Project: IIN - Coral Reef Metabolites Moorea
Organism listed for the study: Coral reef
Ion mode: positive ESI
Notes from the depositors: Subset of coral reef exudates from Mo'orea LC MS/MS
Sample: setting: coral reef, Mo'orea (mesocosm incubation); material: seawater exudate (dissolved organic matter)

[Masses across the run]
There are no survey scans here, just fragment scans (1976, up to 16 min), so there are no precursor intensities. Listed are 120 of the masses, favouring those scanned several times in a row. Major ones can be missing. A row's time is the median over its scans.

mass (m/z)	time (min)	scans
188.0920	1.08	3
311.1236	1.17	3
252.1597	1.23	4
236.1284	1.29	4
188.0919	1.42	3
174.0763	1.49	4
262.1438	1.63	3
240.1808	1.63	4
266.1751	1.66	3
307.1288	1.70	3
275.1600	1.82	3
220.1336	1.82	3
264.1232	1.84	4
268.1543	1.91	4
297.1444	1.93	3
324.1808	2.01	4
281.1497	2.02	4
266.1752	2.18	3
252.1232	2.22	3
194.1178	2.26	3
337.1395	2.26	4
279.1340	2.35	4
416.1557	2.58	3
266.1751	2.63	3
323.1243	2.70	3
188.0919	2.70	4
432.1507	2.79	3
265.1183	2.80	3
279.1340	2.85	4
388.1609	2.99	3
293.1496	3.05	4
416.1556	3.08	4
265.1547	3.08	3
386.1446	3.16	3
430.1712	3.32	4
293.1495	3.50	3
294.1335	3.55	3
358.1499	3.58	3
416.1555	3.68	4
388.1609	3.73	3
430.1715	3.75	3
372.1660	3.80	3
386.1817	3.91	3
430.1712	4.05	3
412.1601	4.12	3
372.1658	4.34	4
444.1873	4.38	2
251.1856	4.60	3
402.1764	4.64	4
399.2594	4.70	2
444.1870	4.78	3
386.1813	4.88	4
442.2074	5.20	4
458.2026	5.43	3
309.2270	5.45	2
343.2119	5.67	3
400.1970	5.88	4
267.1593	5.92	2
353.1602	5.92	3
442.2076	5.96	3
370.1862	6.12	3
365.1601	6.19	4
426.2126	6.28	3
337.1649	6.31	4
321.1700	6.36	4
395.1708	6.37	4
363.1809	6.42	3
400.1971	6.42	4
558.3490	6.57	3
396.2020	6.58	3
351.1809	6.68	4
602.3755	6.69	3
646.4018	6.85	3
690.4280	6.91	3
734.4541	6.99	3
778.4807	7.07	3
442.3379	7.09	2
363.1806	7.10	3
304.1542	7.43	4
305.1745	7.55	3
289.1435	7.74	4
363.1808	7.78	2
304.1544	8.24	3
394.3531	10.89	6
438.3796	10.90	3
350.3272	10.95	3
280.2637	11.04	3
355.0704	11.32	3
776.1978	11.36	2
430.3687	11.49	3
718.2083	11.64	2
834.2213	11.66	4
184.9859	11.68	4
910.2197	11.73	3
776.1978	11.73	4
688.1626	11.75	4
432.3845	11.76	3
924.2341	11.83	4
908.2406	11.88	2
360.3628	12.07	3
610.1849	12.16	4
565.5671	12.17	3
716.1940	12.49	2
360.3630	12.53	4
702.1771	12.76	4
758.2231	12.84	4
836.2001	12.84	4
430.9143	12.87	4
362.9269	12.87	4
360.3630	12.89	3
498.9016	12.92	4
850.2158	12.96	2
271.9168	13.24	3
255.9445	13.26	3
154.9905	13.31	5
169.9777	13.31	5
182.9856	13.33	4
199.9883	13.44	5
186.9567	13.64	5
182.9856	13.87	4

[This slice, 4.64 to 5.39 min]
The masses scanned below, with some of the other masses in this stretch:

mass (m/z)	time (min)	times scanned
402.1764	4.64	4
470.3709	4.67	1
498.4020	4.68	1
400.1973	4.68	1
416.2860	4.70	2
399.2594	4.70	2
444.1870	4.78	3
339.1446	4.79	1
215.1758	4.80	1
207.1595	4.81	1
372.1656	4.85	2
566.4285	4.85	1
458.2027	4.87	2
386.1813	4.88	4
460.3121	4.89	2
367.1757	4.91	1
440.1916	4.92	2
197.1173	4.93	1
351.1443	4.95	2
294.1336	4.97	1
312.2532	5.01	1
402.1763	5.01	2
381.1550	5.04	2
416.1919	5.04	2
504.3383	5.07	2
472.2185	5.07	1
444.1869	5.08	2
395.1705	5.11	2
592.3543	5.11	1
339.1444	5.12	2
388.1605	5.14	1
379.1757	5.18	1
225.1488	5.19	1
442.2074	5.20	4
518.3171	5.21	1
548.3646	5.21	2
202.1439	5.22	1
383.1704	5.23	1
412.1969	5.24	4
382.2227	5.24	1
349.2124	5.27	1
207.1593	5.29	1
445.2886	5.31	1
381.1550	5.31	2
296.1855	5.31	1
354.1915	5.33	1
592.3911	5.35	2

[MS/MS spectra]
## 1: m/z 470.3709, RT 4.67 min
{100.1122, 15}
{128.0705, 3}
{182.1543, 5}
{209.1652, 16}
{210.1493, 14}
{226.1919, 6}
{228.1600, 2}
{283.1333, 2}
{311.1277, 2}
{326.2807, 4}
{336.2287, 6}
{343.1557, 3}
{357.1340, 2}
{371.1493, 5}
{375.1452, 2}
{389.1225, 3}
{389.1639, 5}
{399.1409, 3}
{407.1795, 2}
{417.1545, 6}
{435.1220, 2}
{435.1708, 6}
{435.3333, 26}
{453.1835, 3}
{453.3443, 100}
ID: [M+NH4]+ of C24H44N4O4; best candidate, uncertain: O=C1CCCCC(=O)NCCCCCCNC(=O)CCCCC(=O)NCCCCCCN1. Confidence 0.65. Likely class: Lactams.
Ranked candidates for C24H44N4O4 [M+NH4]+:
  O=C1CCCCC(=O)NCCCCCCNC(=O)CCCCC(=O)NCCCCCCN1: 0.65
  none of these: 0.35
Peaks:
  m/z 453.3443 C24H45N4O4+ (NH3 lost)
  m/z 435.3333 C24H43N4O3+ (H2O + NH3 lost)
  m/z 226.1919 C12H24N3O+
  m/z 210.1493 C12H20NO2+
  m/z 209.1652 C12H21N2O+
  m/z 182.1543 C11H20NO+
  m/z 100.1122 C6H14N+

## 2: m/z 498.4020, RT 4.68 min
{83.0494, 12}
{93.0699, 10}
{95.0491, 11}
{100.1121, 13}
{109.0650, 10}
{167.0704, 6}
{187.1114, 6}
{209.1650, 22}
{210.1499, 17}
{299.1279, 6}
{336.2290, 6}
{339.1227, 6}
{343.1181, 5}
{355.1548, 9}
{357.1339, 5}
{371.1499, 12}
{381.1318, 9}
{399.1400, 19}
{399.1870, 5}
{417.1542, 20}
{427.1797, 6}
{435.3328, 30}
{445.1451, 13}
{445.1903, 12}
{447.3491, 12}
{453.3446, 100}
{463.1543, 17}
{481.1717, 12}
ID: Precursor loses C2H7N to 453.3446. Small ions: 109.0650 C7H9O+, 100.1121 C6H14N+, 95.0491 C6H7O+, 93.0699 C7H9+, 83.0494 C5H7O+. No confident formula. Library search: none.

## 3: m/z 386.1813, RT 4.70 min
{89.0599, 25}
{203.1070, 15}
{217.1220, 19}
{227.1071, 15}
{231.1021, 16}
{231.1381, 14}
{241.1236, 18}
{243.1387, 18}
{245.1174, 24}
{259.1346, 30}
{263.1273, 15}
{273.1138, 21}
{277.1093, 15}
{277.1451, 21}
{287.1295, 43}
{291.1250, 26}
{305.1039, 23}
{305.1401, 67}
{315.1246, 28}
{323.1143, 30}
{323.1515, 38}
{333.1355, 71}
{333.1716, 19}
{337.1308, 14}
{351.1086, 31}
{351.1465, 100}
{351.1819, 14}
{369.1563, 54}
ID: Ion C18H28NO8+, likely [M+NH4]+ of C18H24O8; structure open.

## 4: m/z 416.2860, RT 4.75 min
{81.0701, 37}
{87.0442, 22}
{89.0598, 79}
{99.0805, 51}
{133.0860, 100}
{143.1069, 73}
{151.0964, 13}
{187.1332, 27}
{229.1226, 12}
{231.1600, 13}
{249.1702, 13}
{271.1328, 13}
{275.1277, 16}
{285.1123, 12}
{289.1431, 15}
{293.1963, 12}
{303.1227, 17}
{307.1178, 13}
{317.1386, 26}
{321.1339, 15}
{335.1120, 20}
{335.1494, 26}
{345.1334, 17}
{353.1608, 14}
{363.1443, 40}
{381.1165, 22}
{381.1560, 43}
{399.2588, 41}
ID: Ion C18H42NO9+, likely [M+NH4]+ of C18H38O9; structure open.

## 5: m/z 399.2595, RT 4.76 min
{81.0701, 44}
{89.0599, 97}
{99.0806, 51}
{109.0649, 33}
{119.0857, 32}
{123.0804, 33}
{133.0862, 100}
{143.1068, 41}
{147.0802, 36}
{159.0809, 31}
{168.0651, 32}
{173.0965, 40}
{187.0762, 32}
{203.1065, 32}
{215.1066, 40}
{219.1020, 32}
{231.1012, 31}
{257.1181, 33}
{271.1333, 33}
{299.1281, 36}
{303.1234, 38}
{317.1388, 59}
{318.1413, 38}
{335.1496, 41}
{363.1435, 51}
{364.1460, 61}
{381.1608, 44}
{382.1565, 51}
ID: Comes out with scan 4, and together they fit one molecule, C18H38O9, as [M+NH4]+ there and [M+H]+ here. The ion is then C18H39O9+.
Peaks:
  m/z 219.1020 C13H15O3+
  m/z 215.1066 C14H15O2+
  m/z 203.1065 C13H15O2+
  m/z 187.0762 C12H11O2+
  m/z 173.0965 C12H13O+
  m/z 159.0809 C11H11O+
  m/z 147.0802 C10H11O+
  m/z 143.1068 C8H15O2+
  m/z 133.0862 C6H13O3+
  m/z 123.0804 C8H11O+
  m/z 119.0857 C9H11+
  m/z 109.0649 C7H9O+
  m/z 99.0806 C6H11O+
  m/z 89.0599 C4H9O2+
  m/z 81.0701 C6H9+

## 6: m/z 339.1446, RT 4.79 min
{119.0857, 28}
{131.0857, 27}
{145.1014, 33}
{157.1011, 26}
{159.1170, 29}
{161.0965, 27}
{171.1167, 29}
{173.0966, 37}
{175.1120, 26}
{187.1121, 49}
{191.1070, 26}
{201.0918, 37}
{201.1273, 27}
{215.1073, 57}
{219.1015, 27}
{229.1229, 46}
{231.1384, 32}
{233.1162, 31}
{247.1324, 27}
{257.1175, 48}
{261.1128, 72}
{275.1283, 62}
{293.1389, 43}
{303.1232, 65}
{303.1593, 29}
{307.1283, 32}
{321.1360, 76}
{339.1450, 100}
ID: Ion C17H23O7+, likely [M+H]+ of C17H22O7; structure open. Confidence 0.94.
Peaks:
  m/z 339.1450 C17H23O7+ precursor
  m/z 303.1232 C17H19O5+ (2 H2O lost)
  m/z 293.1389 C16H21O5+ (CH2O2 lost)
  m/z 275.1283 C16H19O4+ (CH2O2 + H2O lost)
  m/z 261.1128 C15H17O4+ (C2H6O3 lost)
  m/z 257.1175 C16H17O3+
  m/z 247.1324 C15H19O3+ (C2H4O4 lost)
  m/z 231.1384 C15H19O2+
  m/z 229.1229 C15H17O2+
  m/z 219.1015 C13H15O3+
  m/z 215.1073 C14H15O2+
  m/z 201.1273 C14H17O+
  m/z 201.0918 C13H13O2+
  m/z 191.1070 C12H15O2+
  m/z 187.1121 C13H15O+
  m/z 175.1120 C12H15O+
  m/z 173.0966 C12H13O+
  m/z 171.1167 C13H15+
  m/z 161.0965 C11H13O+
  m/z 159.1170 C12H15+
  m/z 157.1011 C12H13+
  m/z 145.1014 C11H13+
  m/z 131.0857 C10H11+
  m/z 119.0857 C9H11+

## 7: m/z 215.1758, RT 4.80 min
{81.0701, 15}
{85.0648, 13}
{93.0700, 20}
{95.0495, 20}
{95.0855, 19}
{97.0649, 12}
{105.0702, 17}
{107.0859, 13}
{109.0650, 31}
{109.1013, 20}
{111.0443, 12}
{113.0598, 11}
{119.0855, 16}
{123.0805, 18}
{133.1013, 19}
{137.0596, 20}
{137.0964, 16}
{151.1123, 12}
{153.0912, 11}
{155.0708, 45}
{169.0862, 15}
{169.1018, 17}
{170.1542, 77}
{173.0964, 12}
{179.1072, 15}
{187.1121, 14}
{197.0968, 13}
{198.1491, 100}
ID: Tentatively N'-pentylhexanediamide, CCCCCNC(=O)CCCCC(N)=O or a related isomer (C11H22N2O2, [M+H]+). Confidence 0.50.
Ranked candidates for C11H22N2O2 [M+H]+:
  N'-pentylhexanediamide, CCCCCNC(=O)CCCCC(N)=O: 0.22
  N'-(3-methylbutyl)hexanediamide, CC(C)CCNC(=O)CCCCC(N)=O: 0.03
  none of these: 0.75
Peaks:
  m/z 198.1491 C11H20NO2+ (NH3 lost)
  m/z 170.1542 C10H20NO+ (CH3NO lost)
  m/z 151.1123 C10H15O+
  m/z 137.0964 C9H13O+
  m/z 133.1013 C10H13+
  m/z 123.0805 C8H11O+
  m/z 119.0855 C9H11+
  m/z 113.0598 C6H9O2+
  m/z 111.0443 C6H7O2+
  m/z 109.1013 C8H13+
  m/z 109.0650 C7H9O+
  m/z 107.0859 C8H11+
  m/z 105.0702 C8H9+
  m/z 97.0649 C6H9O+
  m/z 95.0855 C7H11+
  m/z 95.0495 C6H7O+
  m/z 93.0700 C7H9+
  m/z 85.0648 C5H9O+
  m/z 81.0701 C6H9+

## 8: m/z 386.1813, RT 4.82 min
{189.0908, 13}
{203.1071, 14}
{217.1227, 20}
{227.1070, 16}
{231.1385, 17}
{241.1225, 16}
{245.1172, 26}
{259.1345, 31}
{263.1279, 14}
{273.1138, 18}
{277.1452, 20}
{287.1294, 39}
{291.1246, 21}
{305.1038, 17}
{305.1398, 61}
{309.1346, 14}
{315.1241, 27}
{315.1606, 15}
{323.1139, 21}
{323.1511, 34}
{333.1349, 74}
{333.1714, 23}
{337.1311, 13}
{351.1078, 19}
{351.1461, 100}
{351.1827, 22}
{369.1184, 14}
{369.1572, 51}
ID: Ion C18H28NO8+, likely [M+NH4]+ of C18H24O8; structure open.

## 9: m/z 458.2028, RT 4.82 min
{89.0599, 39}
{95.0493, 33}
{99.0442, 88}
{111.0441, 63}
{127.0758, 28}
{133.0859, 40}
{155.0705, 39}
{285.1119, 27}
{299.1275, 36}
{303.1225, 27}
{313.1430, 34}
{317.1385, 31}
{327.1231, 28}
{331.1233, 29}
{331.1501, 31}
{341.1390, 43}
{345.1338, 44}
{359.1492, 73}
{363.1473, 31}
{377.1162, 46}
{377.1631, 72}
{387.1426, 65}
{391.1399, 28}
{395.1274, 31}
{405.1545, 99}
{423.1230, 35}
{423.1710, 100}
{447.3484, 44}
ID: Ion formula C21H32NO10+; adduct and structure open. Confidence 0.99.
Peaks:
  m/z 405.1545 C21H25O8+ (2 H2O + NH3 lost)
  m/z 391.1399 C20H23O8+
  m/z 387.1426 C21H23O7+
  m/z 359.1492 C20H23O6+
  m/z 345.1338 C19H21O6+
  m/z 341.1390 C20H21O5+
  m/z 327.1231 C19H19O5+
  m/z 317.1385 C18H21O5+
  m/z 313.1430 C19H21O4+
  m/z 299.1275 C18H19O4+
  m/z 155.0705 C8H11O3+
  m/z 133.0859 C6H13O3+
  m/z 127.0758 C7H11O2+
  m/z 111.0441 C6H7O2+
  m/z 99.0442 C5H7O2+
  m/z 95.0493 C6H7O+
  m/z 89.0599 C4H9O2+

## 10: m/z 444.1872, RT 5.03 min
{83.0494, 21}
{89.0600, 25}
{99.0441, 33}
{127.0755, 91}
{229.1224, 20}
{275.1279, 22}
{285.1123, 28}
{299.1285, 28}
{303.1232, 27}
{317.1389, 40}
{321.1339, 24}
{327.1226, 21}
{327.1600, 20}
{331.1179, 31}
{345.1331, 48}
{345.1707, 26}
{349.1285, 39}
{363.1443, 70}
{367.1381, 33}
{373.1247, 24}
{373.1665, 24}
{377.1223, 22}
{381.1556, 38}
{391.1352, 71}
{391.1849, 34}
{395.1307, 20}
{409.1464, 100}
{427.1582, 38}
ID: Ion formula C20H30NO10+; adduct and structure open. Confidence 1.00.
Peaks:
  m/z 391.1849 C17H29NO9+•
  m/z 381.1556 C19H25O8+ (CH5NO2 lost)
  m/z 377.1223 C19H21O8+
  m/z 367.1381 C18H23O8+ (C2H7NO2 lost)
  m/z 363.1443 C19H23O7+
  m/z 349.1285 C18H21O7+
  m/z 345.1331 C19H21O6+
  m/z 331.1179 C18H19O6+
  m/z 327.1226 C19H19O5+
  m/z 321.1339 C17H21O6+
  m/z 317.1389 C18H21O5+
  m/z 303.1232 C17H19O5+
  m/z 299.1285 C18H19O4+
  m/z 285.1123 C17H17O4+
  m/z 275.1279 C16H19O4+
  m/z 229.1224 C15H17O2+
  m/z 127.0755 C7H11O2+
  m/z 99.0441 C5H7O2+
  m/z 89.0600 C4H9O2+
  m/z 83.0494 C5H7O+

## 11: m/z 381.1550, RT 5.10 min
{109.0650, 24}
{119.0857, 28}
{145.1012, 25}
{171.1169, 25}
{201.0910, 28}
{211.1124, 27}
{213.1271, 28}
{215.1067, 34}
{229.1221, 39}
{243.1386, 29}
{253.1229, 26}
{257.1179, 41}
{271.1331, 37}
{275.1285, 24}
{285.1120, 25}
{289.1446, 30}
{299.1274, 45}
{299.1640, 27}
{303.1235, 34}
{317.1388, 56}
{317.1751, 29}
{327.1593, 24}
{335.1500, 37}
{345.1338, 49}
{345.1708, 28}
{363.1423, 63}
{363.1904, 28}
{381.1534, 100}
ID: Ion C19H25O8+, likely [M+H]+ of C19H24O8; structure open. Confidence 0.94.
Peaks:
  m/z 381.1534 C19H25O8+ precursor
  m/z 345.1338 C19H21O6+ (2 H2O lost)
  m/z 335.1500 C18H23O6+ (CH2O2 lost)
  m/z 317.1388 C18H21O5+ (CH2O2 + H2O lost)
  m/z 303.1235 C17H19O5+ (C2H6O3 lost)
  m/z 299.1274 C18H19O4+
  m/z 289.1446 C17H21O4+ (C2H4O4 lost)
  m/z 285.1120 C17H17O4+
  m/z 275.1285 C16H19O4+
  m/z 271.1331 C17H19O3+
  m/z 257.1179 C16H17O3+
  m/z 253.1229 C17H17O2+
  m/z 243.1386 C16H19O2+
  m/z 229.1221 C15H17O2+
  m/z 215.1067 C14H15O2+
  m/z 213.1271 C15H17O+
  m/z 211.1124 C15H15O+
  m/z 201.0910 C13H13O2+
  m/z 171.1169 C13H15+
  m/z 145.1012 C11H13+
  m/z 119.0857 C9H11+
  m/z 109.0650 C7H9O+

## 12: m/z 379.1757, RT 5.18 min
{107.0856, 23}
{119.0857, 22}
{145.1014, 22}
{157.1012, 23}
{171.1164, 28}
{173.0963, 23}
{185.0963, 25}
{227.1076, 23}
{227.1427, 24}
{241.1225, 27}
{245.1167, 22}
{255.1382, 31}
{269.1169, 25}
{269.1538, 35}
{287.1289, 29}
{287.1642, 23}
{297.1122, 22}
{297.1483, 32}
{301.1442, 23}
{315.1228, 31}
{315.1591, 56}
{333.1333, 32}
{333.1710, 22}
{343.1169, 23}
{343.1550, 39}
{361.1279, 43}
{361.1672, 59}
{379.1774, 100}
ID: Ion C20H27O7+, likely [M+H]+ of C20H26O7; structure open. Confidence 0.92.
Peaks:
  m/z 379.1774 C20H27O7+ precursor
  m/z 343.1550 C20H23O5+ (2 H2O lost)
  m/z 333.1710 C19H25O5+ (CH2O2 lost)
  m/z 333.1333 C18H21O6+ (C2H6O lost)
  m/z 315.1591 C19H23O4+ (CH2O2 + H2O lost)
  m/z 315.1228 C18H19O5+
  m/z 301.1442 C18H21O4+ (C2H6O3 lost)
  m/z 297.1483 C19H21O3+
  m/z 297.1122 C18H17O4+
  m/z 287.1642 C18H23O3+ (C2H4O4 lost)
  m/z 287.1289 C17H19O4+ (C3H8O3 lost)
  m/z 269.1538 C18H21O2+
  m/z 269.1169 C17H17O3+
  m/z 255.1382 C17H19O2+
  m/z 245.1167 C15H17O3+
  m/z 241.1225 C16H17O2+
  m/z 227.1427 C16H19O+
  m/z 227.1076 C15H15O2+
  m/z 185.0963 C13H13O+
  m/z 173.0963 C12H13O+
  m/z 171.1164 C13H15+
  m/z 157.1012 C12H13+
  m/z 145.1014 C11H13+
  m/z 119.0857 C9H11+
  m/z 107.0856 C8H11+

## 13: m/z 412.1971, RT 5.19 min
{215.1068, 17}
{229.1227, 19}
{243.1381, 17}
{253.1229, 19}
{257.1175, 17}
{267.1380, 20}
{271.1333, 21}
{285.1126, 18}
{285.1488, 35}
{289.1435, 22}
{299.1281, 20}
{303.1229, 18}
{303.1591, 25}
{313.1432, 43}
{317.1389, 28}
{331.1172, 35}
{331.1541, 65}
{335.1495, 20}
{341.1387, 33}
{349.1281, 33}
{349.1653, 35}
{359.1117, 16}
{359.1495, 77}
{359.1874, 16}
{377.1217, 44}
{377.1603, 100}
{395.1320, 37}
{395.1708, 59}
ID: Precursor loses NH3 to 395.1708, H2O + NH3 to 377.1603. Candidate ion formulas, none certain: C20H30NO8+, score 0.84. The first would be C20H26O8 as [M+NH4]+. Assuming C20H30NO8+: assigned ions: 395.1708 C20H27O8+, 377.1603 C20H25O7+, 359.1495 C20H23O6+, 349.1653 C19H25O6+, 349.1281 C18H21O7+, 341.1387 C20H21O5+, 335.1495 C18H23O6+, 331.1541 C19H23O5+, 331.1172 C18H19O6+, 317.1389 C18H21O5+, 313.1432 C19H21O4+, 303.1591 C18H23O4+, 303.1229 C17H19O5+, 299.1281 C18H19O4+, 289.1435 C17H21O4+, 285.1488 C18H21O3+, 285.1126 C17H17O4+, 271.1333 C17H19O3+, 267.1380 C18H19O2+, 253.1229 C17H17O2+, 243.1381 C16H19O2+, 229.1227 C15H17O2+, 215.1068 C14H15O2+. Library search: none.

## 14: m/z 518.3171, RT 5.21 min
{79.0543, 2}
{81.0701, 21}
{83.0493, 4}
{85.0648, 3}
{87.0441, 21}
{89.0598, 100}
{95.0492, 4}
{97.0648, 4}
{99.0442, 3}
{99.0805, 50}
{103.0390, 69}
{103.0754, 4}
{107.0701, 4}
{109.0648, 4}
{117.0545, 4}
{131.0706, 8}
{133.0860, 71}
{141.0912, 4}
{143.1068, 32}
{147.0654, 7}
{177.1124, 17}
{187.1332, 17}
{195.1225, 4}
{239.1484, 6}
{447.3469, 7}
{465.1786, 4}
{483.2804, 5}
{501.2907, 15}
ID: Ion C22H48NO12+, likely [M+NH4]+ of C22H44O12; structure open. Confidence 0.99.
Peaks:
  m/z 501.2907 C22H45O12+ (NH3 lost)
  m/z 483.2804 C22H43O11+ (H2O + NH3 lost)
  m/z 239.1484 C10H23O6+
  m/z 187.1332 C10H19O3+
  m/z 177.1124 C8H17O4+
  m/z 147.0654 C6H11O4+
  m/z 143.1068 C8H15O2+
  m/z 141.0912 C8H13O2+
  m/z 133.0860 C6H13O3+
  m/z 131.0706 C6H11O3+
  m/z 117.0545 C5H9O3+
  m/z 109.0648 C7H9O+
  m/z 103.0754 C5H11O2+
  m/z 103.0390 C4H7O3+
  m/z 99.0805 C6H11O+
  m/z 95.0492 C6H7O+
  m/z 89.0598 C4H9O2+
  m/z 87.0441 C4H7O2+
  m/z 81.0701 C6H9+

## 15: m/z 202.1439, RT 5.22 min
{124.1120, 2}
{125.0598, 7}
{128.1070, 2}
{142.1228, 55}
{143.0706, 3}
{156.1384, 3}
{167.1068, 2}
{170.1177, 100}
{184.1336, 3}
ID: Ion C10H20NO3+, likely [M+H]+ of C10H19NO3; structure open. Confidence 0.96. Likely class: Fatty Acyls.
Ranked candidates for C10H19NO3 [M+H]+:
  CCCCNC(=O)CCCC(=O)OC (in silico): 0.06
  COC(=O)CCCC(=O)NCC(C)C (in silico): 0.05
  none of these: 0.89
Peaks:
  m/z 170.1177 C9H16NO2+ (CH4O lost)
  m/z 142.1228 C8H16NO+ (C2H4O2 lost)
  m/z 125.0598 C7H9O2+

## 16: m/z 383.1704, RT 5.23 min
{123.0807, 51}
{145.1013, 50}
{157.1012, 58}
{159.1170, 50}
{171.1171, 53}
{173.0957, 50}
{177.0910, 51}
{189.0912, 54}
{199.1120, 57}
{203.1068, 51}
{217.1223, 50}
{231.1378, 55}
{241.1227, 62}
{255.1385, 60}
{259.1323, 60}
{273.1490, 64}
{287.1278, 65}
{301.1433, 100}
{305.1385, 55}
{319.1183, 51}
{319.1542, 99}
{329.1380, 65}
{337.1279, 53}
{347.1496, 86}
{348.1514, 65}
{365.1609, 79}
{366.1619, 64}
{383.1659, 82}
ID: Ion formula C19H27O8+; adduct and structure open. Confidence 0.98.
Peaks:
  m/z 365.1609 C19H25O7+ (H2O lost)
  m/z 347.1496 C19H23O6+ (2 H2O lost)
  m/z 337.1279 C17H21O7+ (C2H6O lost)
  m/z 329.1380 C19H21O5+ (3 H2O lost)
  m/z 319.1542 C18H23O5+ (CH2O2 + H2O lost)
  m/z 319.1183 C17H19O6+
  m/z 305.1385 C17H21O5+ (C2H6O3 lost)
  m/z 301.1433 C18H21O4+
  m/z 287.1278 C17H19O4+
  m/z 273.1490 C17H21O3+
  m/z 259.1323 C16H19O3+
  m/z 255.1385 C17H19O2+
  m/z 241.1227 C16H17O2+
  m/z 231.1378 C15H19O2+
  m/z 217.1223 C14H17O2+
  m/z 203.1068 C13H15O2+
  m/z 199.1120 C14H15O+
  m/z 189.0912 C12H13O2+
  m/z 177.0910 C11H13O2+
  m/z 173.0957 C12H13O+
  m/z 171.1171 C13H15+
  m/z 159.1170 C12H15+
  m/z 157.1012 C12H13+
  m/z 145.1013 C11H13+
  m/z 123.0807 C8H11O+

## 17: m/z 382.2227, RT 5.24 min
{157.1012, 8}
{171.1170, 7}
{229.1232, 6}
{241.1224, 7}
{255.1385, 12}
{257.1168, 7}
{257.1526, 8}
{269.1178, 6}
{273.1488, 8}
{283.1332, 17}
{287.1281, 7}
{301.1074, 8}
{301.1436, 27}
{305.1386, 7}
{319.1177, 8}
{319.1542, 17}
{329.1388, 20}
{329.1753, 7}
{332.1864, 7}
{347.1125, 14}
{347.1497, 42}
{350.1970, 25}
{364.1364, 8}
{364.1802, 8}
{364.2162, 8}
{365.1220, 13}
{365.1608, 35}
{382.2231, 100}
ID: Tentative composition C20H32NO6+.

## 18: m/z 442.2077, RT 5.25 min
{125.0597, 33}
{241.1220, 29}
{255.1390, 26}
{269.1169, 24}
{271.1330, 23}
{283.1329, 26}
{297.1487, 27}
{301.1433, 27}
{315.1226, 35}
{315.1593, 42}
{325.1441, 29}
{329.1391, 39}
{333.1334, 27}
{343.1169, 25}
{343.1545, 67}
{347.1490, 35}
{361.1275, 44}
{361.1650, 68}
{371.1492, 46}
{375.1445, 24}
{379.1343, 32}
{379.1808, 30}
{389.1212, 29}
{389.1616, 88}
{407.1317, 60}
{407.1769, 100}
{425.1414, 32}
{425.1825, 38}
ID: Ion C21H32NO9+, likely [M+NH4]+ of C21H28O9; structure open. Confidence 0.96.
Peaks:
  m/z 425.1825 C21H29O9+ (NH3 lost)
  m/z 389.1616 C21H25O7+ (2 H2O + NH3 lost)
  m/z 375.1445 C20H23O7+
  m/z 371.1492 C21H23O6+
  m/z 361.1650 C20H25O6+
  m/z 361.1275 C19H21O7+
  m/z 347.1490 C19H23O6+
  m/z 343.1545 C20H23O5+
  m/z 343.1169 C19H19O6+
  m/z 333.1334 C18H21O6+
  m/z 329.1391 C19H21O5+
  m/z 325.1441 C20H21O4+
  m/z 315.1593 C19H23O4+
  m/z 315.1226 C18H19O5+
  m/z 301.1433 C18H21O4+
  m/z 297.1487 C19H21O3+
  m/z 283.1329 C18H19O3+
  m/z 241.1220 C16H17O2+
  m/z 125.0597 C7H9O2+

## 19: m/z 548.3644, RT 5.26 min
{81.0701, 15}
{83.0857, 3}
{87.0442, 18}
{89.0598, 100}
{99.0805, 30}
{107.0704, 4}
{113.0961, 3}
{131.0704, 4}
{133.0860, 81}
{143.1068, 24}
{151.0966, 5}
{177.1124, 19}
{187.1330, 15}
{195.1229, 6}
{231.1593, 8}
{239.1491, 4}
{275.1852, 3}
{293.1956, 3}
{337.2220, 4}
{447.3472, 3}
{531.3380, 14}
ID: Ion C24H54NO12+, likely [M+NH4]+ of C24H50O12; structure open. Confidence 0.99. Likely class: Organooxygen compounds.
Peaks:
  m/z 531.3380 C24H51O12+ (NH3 lost)
  m/z 239.1491 C10H23O6+
  m/z 231.1593 C12H23O4+
  m/z 195.1229 C8H19O5+
  m/z 187.1330 C10H19O3+
  m/z 177.1124 C8H17O4+
  m/z 151.0966 C6H15O4+
  m/z 143.1068 C8H15O2+
  m/z 133.0860 C6H13O3+
  m/z 107.0704 C4H11O3+
  m/z 99.0805 C6H11O+
  m/z 89.0598 C4H9O2+
  m/z 87.0442 C4H7O2+
  m/z 81.0701 C6H9+

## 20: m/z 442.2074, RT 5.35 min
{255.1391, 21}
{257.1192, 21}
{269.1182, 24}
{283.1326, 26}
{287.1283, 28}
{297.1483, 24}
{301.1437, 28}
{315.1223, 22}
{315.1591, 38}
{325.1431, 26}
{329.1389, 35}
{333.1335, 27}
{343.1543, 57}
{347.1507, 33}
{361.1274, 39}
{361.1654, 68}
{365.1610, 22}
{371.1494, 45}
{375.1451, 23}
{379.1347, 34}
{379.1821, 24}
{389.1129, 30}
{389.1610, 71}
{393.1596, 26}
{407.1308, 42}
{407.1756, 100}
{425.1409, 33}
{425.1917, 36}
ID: Ion C21H32NO9+, likely [M+NH4]+ of C21H28O9; structure open. Confidence 0.97.
Peaks:
  m/z 389.1610 C21H25O7+ (2 H2O + NH3 lost)
  m/z 375.1451 C20H23O7+
  m/z 371.1494 C21H23O6+
  m/z 365.1610 C19H25O7+ (C2H7NO2 lost)
  m/z 361.1654 C20H25O6+
  m/z 361.1274 C19H21O7+
  m/z 347.1507 C19H23O6+
  m/z 343.1543 C20H23O5+
  m/z 333.1335 C18H21O6+
  m/z 329.1389 C19H21O5+
  m/z 325.1431 C20H21O4+
  m/z 315.1591 C19H23O4+
  m/z 315.1223 C18H19O5+
  m/z 301.1437 C18H21O4+
  m/z 297.1483 C19H21O3+
  m/z 283.1326 C18H19O3+

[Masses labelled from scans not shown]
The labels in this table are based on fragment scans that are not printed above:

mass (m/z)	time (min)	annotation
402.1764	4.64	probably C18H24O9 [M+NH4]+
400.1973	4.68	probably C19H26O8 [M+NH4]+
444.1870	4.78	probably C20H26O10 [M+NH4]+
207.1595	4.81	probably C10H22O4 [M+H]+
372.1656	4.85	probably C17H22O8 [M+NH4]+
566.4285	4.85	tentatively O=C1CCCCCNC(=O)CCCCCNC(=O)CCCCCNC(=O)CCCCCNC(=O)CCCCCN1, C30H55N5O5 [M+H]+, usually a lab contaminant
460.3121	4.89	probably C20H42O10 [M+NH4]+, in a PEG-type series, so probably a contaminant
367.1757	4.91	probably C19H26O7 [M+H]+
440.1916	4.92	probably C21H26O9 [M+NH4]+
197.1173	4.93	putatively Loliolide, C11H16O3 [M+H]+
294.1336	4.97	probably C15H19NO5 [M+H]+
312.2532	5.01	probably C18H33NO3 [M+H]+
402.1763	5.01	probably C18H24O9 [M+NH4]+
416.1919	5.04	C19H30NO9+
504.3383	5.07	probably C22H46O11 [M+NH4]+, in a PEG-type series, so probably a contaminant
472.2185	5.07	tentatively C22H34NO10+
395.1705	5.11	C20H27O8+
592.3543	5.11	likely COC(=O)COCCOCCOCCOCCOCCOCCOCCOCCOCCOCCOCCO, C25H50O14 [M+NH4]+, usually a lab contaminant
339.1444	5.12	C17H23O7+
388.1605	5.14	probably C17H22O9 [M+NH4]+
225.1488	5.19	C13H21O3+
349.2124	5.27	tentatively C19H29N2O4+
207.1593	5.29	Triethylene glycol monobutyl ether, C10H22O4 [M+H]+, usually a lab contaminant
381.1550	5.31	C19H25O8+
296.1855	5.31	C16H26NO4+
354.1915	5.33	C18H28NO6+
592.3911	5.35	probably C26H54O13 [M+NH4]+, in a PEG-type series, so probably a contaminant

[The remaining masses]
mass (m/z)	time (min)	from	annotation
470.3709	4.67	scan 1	tentatively O=C1CCCCC(=O)NCCCCCCNC(=O)CCCCC(=O)NCCCCCCN1, C24H44N4O4 [M+NH4]+, usually a lab contaminant
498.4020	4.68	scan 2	unassigned
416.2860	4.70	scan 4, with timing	probably [M+NH4]+ of the molecule that gives 399.2594 (C18H38O9), in a PEG-type series, so probably a contaminant
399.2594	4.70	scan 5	probably C18H38O9 [M+H]+, in a PEG-type series, so probably a contaminant
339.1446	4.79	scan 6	probably C17H22O7 [M+H]+
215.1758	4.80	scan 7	tentatively N'-pentylhexanediamide or an isomer, C11H22N2O2 [M+H]+
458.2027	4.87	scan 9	C21H32NO10+
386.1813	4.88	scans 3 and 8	probably C18H24O8 [M+NH4]+
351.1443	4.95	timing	probably [M+H-H2O]+ of the molecule that gives 386.1813 (C18H24O8)
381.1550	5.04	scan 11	probably C19H24O8 [M+H]+
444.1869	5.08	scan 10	C20H30NO10+
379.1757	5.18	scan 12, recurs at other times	probably C20H26O7 [M+H]+ (perhaps background, or a peak's tail)
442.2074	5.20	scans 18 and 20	probably C21H28O9 [M+NH4]+
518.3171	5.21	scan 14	probably C22H44O12 [M+NH4]+
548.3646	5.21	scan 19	probably C24H50O12 [M+NH4]+, in a PEG-type series, so probably a contaminant
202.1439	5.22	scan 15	probably C10H19NO3 [M+H]+
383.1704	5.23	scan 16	C19H27O8+
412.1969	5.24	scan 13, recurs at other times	unassigned (perhaps background, or a peak's tail)
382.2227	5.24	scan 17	tentatively C20H32NO6+
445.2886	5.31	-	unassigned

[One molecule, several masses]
- At 4.70 min, 2 masses probably come from one molecule, C18H38O9, in a PEG-type series, so probably a contaminant: 399.2594 [M+H]+ and 416.2860 [M+NH4]+.
- At 4.88 min, 2 masses probably come from one molecule, C18H24O8: 386.1813 [M+NH4]+ and 351.1443 [M+H-H2O]+.